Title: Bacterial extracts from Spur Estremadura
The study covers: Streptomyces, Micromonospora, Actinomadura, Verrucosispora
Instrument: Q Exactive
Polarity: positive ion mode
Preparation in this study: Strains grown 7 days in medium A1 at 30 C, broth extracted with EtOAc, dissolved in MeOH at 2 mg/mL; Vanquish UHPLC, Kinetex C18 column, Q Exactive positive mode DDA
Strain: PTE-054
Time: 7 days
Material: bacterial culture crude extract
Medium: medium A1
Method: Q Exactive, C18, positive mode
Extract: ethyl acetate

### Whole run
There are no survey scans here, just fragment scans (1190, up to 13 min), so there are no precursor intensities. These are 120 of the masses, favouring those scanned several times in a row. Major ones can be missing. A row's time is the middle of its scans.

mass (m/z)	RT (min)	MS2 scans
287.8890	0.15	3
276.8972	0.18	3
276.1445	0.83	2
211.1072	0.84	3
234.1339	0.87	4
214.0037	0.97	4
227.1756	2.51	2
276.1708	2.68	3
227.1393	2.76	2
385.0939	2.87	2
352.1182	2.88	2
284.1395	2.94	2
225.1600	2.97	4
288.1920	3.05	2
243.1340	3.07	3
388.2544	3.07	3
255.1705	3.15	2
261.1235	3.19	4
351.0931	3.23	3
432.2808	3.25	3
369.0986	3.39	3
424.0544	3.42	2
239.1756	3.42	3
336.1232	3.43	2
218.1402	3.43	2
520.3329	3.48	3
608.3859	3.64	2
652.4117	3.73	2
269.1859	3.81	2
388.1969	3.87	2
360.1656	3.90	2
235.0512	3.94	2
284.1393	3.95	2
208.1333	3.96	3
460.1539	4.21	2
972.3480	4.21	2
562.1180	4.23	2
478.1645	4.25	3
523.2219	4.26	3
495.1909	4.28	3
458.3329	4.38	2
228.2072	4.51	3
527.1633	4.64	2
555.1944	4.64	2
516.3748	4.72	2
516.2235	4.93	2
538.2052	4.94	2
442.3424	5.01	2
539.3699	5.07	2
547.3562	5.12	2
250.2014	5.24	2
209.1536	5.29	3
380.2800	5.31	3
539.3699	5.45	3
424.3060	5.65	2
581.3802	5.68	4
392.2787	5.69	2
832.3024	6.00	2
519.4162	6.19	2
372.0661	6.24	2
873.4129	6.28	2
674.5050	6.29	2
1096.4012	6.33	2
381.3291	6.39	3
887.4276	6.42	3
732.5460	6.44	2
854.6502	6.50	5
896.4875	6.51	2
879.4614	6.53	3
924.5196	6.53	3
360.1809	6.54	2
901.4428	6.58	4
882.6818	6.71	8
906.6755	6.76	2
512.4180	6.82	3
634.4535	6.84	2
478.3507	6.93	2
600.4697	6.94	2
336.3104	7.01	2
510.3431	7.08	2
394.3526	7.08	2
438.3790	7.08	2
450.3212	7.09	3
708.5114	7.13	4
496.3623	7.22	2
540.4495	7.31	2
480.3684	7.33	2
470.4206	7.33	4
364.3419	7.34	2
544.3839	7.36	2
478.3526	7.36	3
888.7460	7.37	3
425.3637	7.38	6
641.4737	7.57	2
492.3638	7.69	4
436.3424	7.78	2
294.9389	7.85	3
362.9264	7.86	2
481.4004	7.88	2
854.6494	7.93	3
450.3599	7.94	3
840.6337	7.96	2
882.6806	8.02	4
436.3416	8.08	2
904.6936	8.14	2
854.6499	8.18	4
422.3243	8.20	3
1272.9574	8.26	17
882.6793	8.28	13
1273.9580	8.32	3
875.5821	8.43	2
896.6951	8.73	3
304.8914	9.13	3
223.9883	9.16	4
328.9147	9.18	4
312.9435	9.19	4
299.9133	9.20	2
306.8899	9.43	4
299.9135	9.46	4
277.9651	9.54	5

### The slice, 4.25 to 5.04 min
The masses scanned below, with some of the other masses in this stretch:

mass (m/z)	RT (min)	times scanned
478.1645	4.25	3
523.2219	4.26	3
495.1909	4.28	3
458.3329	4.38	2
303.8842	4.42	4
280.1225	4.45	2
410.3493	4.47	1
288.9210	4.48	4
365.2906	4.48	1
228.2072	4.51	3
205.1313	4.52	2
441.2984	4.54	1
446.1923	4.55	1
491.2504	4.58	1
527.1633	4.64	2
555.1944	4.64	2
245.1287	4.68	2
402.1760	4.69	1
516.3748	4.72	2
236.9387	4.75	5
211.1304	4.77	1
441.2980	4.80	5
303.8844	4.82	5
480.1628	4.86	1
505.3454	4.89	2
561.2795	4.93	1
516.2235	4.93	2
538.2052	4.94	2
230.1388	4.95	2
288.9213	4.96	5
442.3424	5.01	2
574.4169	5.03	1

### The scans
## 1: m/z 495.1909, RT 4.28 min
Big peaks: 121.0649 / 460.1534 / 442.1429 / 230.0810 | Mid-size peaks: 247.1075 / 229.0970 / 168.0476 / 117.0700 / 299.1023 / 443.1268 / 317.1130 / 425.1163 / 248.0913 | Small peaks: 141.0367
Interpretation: Best ion formula, uncertain: C22H31N4O7S+.
Fragment ions:
- 117.0700 C9H9+
- 121.0649 C8H9O+
- 141.0367 C7H9OS+
- 168.0476 C8H10NOS+
- 247.1075 C13H15N2O3+
- 248.0913 C13H14NO4+
- 442.1429 C22H24N3O5S+ (2 H2O + NH3 lost)
- 460.1534 C22H26N3O6S+ (H2O + NH3 lost)

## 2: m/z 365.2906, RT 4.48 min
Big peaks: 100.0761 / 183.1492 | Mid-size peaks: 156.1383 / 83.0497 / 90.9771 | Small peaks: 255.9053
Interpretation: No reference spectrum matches. Tentative formulas, best first: C20H37N4O2+, score 0.22. Low-mass fragments fit 156.1383 C9H18NO+, 100.0761 C5H10NO+, 83.0497 C5H7O+.

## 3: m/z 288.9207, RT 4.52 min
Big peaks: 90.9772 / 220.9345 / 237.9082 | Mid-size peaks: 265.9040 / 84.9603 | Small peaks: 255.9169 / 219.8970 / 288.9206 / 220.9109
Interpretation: Reads as inorganic or metal-containing ion.

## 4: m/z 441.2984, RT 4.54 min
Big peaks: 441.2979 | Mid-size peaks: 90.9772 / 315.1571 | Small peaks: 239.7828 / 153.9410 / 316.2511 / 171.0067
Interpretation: Best ion formula, uncertain: C26H42NaO4+. A better scan would help confirm this.

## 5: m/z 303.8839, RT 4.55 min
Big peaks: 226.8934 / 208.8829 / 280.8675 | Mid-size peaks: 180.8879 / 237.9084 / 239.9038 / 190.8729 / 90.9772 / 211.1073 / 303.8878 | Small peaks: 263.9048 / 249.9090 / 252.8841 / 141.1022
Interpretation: Reads as inorganic or metal-containing ion.

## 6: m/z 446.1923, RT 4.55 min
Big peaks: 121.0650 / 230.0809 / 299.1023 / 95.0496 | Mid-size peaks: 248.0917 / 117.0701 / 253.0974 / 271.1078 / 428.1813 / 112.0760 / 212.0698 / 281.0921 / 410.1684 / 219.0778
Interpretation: Best ion formula, uncertain: C22H28N3O7+.
Fragment ions:
- 95.0496 C6H7O+
- 112.0760 C6H10NO+
- 117.0701 C9H9+
- 121.0650 C8H9O+
- 212.0698 C13H10NO2+
- 230.0809 C13H12NO3+
- 248.0917 C13H14NO4+ (C9H14N2O3 lost)
- 253.0974 C15H13N2O2+ (C7H15NO5 lost)
- 271.1078 C15H15N2O3+ (C7H13NO4 lost)
- 281.0921 C16H13N2O3+ (C6H15NO4 lost)
- 299.1023 C16H15N2O4+ (C6H13NO3 lost)
- 428.1813 C22H26N3O6+ (H2O lost)

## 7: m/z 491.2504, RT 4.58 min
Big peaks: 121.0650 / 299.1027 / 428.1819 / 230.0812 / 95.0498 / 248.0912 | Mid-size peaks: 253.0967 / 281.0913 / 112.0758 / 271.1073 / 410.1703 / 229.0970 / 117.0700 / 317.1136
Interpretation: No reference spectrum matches. Tentative formulas, best first: C24H35N4O7+, score 0.20. Low-mass fragments fit 121.0650 C8H9O+, 117.0700 C9H9+, 112.0758 C6H10NO+.

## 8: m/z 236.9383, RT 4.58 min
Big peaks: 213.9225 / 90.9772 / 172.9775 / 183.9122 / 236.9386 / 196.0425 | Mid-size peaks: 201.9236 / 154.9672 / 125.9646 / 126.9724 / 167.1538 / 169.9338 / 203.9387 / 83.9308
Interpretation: Reads as inorganic or metal-containing ion.

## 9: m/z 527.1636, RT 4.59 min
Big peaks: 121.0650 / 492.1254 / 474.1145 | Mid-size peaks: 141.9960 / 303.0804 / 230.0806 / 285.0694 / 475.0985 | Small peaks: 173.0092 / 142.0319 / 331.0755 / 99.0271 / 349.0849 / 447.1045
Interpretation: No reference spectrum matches. Formula: undetermined. Neutral losses: H2O + NH3 to 492.1254. Low-mass fragments fit 121.0650 C8H9O+.

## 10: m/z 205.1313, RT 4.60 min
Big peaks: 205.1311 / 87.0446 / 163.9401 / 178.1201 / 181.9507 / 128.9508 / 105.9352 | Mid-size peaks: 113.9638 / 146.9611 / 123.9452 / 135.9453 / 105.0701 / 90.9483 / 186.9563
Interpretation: Reads as inorganic or metal-containing ion. A better scan would help confirm this.

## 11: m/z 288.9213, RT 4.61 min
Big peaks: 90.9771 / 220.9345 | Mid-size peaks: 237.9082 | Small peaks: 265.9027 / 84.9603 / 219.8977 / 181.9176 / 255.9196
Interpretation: Reads as inorganic or metal-containing ion.

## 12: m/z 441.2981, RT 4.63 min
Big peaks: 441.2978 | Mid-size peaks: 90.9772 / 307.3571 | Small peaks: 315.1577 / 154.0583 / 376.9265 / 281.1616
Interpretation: Best ion formula, uncertain: C26H42NaO4+. A better scan would help confirm this.

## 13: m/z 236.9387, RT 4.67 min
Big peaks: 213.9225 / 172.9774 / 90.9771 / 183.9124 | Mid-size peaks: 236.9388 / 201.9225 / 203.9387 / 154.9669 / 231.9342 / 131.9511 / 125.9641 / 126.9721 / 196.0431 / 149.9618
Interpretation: Reads as inorganic or metal-containing ion.

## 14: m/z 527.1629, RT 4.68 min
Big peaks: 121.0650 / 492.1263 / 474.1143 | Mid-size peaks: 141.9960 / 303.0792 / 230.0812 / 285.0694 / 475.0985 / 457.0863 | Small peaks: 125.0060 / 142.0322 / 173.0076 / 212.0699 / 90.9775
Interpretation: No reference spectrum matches. Tentative formulas, best first: C22H31N4O7S2+, score 0.09. Neutral losses: H2O + NH3 to 492.1263. Low-mass fragments fit 121.0650 C8H9O+.

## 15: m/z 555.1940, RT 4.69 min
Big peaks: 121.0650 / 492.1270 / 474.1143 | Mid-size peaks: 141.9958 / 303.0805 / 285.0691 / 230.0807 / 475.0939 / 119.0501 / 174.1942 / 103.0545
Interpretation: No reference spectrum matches. Formula: undetermined. Low-mass fragments fit 121.0650 C8H9O+, 103.0545 C8H7+.

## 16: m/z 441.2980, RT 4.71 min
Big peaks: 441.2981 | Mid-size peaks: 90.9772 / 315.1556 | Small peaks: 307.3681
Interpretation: Best ion formula, uncertain: C26H42NaO4+.

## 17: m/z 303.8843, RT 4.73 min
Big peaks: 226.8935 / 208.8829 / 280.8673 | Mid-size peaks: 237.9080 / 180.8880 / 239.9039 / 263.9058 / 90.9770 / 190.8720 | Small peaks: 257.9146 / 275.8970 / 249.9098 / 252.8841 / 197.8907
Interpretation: Reads as inorganic or metal-containing ion.

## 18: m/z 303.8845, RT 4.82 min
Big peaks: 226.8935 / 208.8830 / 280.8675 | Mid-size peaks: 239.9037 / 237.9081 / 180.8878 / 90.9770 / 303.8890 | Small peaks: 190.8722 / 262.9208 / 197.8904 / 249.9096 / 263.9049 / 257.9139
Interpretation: Reads as inorganic or metal-containing ion.

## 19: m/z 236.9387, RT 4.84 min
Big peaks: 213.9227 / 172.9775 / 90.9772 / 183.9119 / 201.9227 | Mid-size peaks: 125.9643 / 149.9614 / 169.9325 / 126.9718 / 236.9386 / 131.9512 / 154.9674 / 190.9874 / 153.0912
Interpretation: Reads as inorganic or metal-containing ion.

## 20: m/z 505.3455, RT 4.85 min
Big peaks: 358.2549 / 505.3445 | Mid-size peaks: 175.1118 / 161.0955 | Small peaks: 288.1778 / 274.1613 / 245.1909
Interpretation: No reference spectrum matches. Tentative formulas, best first: C29H49N2O3S+, score 0.12.

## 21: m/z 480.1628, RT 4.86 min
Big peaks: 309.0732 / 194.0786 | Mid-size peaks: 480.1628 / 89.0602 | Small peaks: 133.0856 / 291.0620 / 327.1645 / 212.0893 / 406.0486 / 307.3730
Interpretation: Ion C24H27NNaO8+, likely [M+Na]+ of C24H27NO8; structure open.
Fragment ions:
- 89.0602 C4H9O2+
- 133.0856 C6H13O3+
- 194.0786 C8H13NNaO3+
- 309.0732 C16H14NaO5+ (C8H13NO3 lost)
- 480.1628 precursor
Ranked candidates for C24H27NO8 [M+Na]+:
- 17% CC(=O)NC1CC(Oc2cc(CO)c3c(c2O)OC(c2ccccc2)CC3=O)OC(C)C1O (in silico)
- 83% something else

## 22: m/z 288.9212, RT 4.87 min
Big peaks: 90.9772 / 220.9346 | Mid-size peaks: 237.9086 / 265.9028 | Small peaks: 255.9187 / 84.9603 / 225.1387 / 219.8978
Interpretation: Reads as inorganic or metal-containing ion.

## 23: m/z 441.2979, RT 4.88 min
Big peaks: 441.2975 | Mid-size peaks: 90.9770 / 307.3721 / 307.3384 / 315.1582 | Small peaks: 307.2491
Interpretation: Best ion formula, uncertain: C26H42NaO4+.

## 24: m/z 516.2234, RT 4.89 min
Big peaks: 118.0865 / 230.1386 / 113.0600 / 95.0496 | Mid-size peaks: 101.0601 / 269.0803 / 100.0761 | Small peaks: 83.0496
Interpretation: [M+H]+ of C27H33NO9; a weak lead is Actinoflavoside, CC(O)C(C)C(=O)NC1CC(Oc2cc(CO)c3c(c2O)OC(c2ccccc2)CC3=O)OC(C)C1O or something close to it.
Fragment ions:
- 95.0496 C6H7O+
- 100.0761 C5H10NO+
- 101.0601 C5H9O2+
- 113.0600 C6H9O2+
- 118.0865 C5H12NO2+
- 230.1386 C11H20NO4+
- 269.0803 C16H13O4+
Ranked candidates for C27H33NO9 [M+H]+:
- 33% Actinoflavoside, CC(O)C(C)C(=O)NC1CC(Oc2cc(CO)c3c(c2O)OC(c2ccccc2)CC3=O)OC(C)C1O
- 67% something else

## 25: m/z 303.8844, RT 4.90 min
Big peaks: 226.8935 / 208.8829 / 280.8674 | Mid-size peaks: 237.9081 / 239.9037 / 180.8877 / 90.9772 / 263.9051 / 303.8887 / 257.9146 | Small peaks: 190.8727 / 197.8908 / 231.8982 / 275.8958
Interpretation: Reads as inorganic or metal-containing ion.

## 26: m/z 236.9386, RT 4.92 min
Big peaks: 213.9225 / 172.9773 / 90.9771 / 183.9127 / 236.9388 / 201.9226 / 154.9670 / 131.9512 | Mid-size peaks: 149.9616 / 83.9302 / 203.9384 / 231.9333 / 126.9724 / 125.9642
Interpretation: Reads as inorganic or metal-containing ion.

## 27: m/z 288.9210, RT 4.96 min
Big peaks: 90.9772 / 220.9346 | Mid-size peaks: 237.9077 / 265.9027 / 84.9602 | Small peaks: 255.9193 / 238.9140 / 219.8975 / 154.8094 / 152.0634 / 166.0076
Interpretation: Reads as inorganic or metal-containing ion.

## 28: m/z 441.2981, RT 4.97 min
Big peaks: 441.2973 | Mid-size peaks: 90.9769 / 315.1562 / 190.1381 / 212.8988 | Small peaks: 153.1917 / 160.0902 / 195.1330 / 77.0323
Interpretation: Best ion formula, uncertain: C26H42NaO4+. A better scan would help confirm this.

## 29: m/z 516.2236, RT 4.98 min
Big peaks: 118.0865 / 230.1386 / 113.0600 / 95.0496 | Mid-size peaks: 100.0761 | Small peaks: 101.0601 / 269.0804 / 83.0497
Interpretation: [M+H]+ of C27H33NO9; a weak lead is Actinoflavoside, CC(O)C(C)C(=O)NC1CC(Oc2cc(CO)c3c(c2O)OC(c2ccccc2)CC3=O)OC(C)C1O or something close to it.
Fragment ions:
- 95.0496 C6H7O+
- 100.0761 C5H10NO+
- 101.0601 C5H9O2+
- 113.0600 C6H9O2+
- 118.0865 C5H12NO2+
- 230.1386 C11H20NO4+
- 269.0804 C16H13O4+
Ranked candidates for C27H33NO9 [M+H]+:
- 33% Actinoflavoside, CC(O)C(C)C(=O)NC1CC(Oc2cc(CO)c3c(c2O)OC(c2ccccc2)CC3=O)OC(C)C1O
- 67% something else

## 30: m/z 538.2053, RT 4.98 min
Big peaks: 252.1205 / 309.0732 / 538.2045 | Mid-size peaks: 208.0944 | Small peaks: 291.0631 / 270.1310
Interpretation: Comes out with scan 24, and together they fit one molecule, C27H33NO9, as [M+H]+ there and [M+Na]+ here. [M+Na]+ of C27H33NO9; a weak lead is Actinoflavoside, CC(O)C(C)C(=O)NC1CC(Oc2cc(CO)c3c(c2O)OC(c2ccccc2)CC3=O)OC(C)C1O or something close to it. Class: Flavonoids.
Fragment ions:
- 208.0944 C9H15NNaO3+
- 252.1205 C11H19NNaO4+
- 309.0732 C16H14NaO5+
- 538.2045 precursor
Ranked candidates for C27H33NO9 [M+Na]+:
- 45% Actinoflavoside, CC(O)C(C)C(=O)NC1CC(Oc2cc(CO)c3c(c2O)OC(c2ccccc2)CC3=O)OC(C)C1O
- 55% something else

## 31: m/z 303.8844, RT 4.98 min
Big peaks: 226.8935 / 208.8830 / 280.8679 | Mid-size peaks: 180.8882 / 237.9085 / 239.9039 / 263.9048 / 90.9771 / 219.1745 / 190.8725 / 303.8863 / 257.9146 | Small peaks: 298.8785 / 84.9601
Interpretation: Reads as inorganic or metal-containing ion.

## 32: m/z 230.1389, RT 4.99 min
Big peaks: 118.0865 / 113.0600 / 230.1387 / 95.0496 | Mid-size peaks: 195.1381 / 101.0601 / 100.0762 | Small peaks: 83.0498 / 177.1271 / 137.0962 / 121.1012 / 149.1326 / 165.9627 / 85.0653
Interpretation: Ion formula C11H20NO4+; adduct and structure open.
Fragment ions:
- 83.0498 C5H7O+ (C6H13NO3 lost)
- 95.0496 C6H7O+ (C5H13NO3 lost)
- 100.0762 C5H10NO+ (C6H10O3 lost)
- 101.0601 C5H9O2+ (C6H11NO2 lost)
- 113.0600 C6H9O2+ (C5H11NO2 lost)
- 118.0865 C5H12NO2+ (C6H8O2 lost)
- 230.1387 precursor

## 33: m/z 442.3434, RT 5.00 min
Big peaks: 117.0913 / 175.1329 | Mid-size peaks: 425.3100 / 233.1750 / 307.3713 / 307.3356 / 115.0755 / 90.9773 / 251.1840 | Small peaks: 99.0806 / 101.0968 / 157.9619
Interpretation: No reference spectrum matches. Formula: undetermined. Low-mass fragments fit 117.0913 C6H13O2+, 115.0755 C6H11O2+.

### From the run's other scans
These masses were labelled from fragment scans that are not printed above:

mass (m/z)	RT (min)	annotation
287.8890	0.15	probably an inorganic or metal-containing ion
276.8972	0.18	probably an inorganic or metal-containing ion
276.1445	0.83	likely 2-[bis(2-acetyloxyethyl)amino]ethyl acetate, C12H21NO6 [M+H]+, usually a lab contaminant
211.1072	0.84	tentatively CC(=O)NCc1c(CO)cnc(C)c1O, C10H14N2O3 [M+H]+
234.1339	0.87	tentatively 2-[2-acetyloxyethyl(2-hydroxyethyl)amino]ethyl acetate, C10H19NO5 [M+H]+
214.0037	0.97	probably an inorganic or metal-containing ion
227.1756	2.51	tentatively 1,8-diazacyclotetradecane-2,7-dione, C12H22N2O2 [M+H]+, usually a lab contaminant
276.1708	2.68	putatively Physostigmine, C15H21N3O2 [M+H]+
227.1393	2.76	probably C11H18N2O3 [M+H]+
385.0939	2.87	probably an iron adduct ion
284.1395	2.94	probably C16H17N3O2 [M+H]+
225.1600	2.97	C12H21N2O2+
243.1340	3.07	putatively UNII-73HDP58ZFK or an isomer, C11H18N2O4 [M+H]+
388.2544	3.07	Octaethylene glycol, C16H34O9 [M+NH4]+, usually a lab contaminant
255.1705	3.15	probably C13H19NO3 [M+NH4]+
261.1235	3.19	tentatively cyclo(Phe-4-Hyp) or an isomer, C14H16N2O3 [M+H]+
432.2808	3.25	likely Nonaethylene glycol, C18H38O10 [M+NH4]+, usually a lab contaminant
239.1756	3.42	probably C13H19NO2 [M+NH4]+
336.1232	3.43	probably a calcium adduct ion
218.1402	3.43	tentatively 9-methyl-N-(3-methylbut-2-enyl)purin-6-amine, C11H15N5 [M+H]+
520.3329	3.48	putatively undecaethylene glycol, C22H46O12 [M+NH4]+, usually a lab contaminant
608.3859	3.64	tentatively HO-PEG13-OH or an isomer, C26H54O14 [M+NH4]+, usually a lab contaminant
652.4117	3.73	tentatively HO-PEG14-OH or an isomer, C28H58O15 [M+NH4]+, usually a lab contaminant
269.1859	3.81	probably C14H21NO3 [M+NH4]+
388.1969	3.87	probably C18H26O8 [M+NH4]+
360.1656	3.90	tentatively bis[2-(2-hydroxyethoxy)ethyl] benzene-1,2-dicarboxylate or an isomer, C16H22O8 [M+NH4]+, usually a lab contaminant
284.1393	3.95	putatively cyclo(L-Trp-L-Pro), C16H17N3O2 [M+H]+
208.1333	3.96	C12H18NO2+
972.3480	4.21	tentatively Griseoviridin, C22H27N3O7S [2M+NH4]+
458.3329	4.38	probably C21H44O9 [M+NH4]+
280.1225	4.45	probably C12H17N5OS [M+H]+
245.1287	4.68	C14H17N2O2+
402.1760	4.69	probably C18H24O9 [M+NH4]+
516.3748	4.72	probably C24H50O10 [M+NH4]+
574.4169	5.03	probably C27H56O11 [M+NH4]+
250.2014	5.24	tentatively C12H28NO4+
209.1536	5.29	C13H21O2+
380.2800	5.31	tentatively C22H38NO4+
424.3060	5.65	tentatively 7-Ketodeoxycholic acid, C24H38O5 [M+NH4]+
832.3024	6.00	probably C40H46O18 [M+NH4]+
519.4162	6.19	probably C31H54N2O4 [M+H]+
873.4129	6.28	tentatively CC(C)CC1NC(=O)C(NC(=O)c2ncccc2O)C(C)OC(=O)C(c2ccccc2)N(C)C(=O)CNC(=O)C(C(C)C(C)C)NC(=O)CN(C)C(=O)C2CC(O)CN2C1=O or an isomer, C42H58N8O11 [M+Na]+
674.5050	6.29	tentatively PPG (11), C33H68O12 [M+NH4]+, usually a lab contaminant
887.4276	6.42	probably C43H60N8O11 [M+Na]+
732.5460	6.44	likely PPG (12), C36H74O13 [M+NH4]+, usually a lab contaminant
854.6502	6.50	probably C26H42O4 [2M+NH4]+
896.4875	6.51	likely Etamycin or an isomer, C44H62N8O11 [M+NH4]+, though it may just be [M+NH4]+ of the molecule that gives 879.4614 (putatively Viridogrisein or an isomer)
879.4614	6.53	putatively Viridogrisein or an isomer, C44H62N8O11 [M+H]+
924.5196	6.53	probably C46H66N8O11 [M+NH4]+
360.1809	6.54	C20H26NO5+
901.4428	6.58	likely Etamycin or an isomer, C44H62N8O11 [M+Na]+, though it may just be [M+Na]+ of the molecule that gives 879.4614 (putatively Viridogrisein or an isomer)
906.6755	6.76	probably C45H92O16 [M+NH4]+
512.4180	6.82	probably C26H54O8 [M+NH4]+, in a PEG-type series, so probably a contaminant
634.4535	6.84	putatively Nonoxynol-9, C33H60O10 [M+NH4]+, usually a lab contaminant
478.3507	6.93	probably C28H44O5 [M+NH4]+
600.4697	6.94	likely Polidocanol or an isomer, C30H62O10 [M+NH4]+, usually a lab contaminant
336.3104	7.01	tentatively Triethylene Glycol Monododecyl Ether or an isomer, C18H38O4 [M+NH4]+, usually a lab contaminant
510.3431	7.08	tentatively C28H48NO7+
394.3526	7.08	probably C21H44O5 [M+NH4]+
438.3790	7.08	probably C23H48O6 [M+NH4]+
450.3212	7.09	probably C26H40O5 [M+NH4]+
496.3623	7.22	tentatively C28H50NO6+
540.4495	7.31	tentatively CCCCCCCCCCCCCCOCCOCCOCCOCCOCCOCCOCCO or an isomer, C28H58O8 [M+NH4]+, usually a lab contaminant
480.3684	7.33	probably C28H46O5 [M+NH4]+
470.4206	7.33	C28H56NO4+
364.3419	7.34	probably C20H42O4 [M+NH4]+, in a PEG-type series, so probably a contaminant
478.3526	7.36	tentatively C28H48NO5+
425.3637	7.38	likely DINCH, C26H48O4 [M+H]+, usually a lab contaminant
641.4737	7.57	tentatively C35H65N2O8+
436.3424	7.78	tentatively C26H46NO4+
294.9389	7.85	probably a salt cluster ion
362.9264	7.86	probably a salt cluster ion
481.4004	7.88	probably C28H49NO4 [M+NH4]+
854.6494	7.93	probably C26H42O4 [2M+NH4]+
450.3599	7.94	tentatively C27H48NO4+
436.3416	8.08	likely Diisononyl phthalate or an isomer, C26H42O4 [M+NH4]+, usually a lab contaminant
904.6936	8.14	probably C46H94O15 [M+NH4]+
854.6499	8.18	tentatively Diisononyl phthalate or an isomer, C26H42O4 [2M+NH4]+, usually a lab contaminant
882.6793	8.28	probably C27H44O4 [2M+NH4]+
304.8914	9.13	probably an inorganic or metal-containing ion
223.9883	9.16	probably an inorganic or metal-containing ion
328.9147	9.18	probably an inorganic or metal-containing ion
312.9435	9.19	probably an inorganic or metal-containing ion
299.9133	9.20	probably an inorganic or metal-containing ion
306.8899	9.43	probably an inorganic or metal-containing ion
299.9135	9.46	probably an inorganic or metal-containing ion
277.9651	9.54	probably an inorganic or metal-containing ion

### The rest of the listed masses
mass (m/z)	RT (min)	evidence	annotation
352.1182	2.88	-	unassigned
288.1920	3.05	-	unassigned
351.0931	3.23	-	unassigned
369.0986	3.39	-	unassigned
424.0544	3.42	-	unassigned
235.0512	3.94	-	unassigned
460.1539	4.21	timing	probably [M+H-H2O]+ of the molecule that gives 972.3480 (tentatively Griseoviridin)
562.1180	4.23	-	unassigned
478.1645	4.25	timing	probably [M+H]+ of the molecule that gives 972.3480 (tentatively Griseoviridin)
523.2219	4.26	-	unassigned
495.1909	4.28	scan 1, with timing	probably [M+NH4]+ of the molecule that gives 972.3480 (tentatively Griseoviridin)
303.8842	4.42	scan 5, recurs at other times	probably an inorganic or metal-containing ion (perhaps background, or a peak's tail)
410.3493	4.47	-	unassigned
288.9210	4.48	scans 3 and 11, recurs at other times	probably an inorganic or metal-containing ion (perhaps background, or a peak's tail)
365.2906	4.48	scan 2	unassigned
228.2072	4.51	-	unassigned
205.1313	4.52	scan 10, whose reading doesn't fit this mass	unassigned
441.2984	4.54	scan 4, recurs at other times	tentatively C26H42NaO4+ (perhaps background, or a peak's tail)
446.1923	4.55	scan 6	tentatively C22H28N3O7+
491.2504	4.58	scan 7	unassigned
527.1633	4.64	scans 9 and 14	unassigned
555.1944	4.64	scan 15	unassigned
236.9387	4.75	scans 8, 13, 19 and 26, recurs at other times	probably an inorganic or metal-containing ion (perhaps background, or a peak's tail)
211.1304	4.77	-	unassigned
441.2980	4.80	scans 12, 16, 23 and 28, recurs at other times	tentatively C26H42NaO4+ (perhaps background, or a peak's tail)
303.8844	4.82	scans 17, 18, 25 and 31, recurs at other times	probably an inorganic or metal-containing ion (perhaps background, or a peak's tail)
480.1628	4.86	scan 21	probably C24H27NO8 [M+Na]+
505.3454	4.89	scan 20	unassigned
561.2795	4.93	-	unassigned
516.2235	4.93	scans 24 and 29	tentatively Actinoflavoside or an isomer, C27H33NO9 [M+H]+
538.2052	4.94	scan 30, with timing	probably [M+Na]+ of the molecule that gives 516.2235 (tentatively Actinoflavoside or an isomer)
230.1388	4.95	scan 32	C11H20NO4+
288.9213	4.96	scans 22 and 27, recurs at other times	probably an inorganic or metal-containing ion (perhaps background, or a peak's tail)
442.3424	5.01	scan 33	unassigned
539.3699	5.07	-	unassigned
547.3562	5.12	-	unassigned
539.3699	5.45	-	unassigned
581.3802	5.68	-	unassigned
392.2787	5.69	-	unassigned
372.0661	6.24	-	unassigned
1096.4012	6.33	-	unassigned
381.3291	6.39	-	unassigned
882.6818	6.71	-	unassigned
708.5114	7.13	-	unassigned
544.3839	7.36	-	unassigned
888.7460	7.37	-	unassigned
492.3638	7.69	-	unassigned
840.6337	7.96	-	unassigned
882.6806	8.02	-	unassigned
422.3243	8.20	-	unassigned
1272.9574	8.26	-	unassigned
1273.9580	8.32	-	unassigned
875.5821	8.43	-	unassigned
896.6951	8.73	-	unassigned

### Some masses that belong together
- At 4.21 min, 4 masses probably come from one molecule, tentatively Griseoviridin (C22H27N3O7S): 972.3480 [2M+NH4]+, 478.1645 [M+H]+, 495.1909 [M+NH4]+ and 460.1539 [M+H-H2O]+.
- At 4.93 min, 2 masses probably come from one molecule, tentatively Actinoflavoside or an isomer (C27H33NO9): 516.2235 [M+H]+ and 538.2052 [M+Na]+.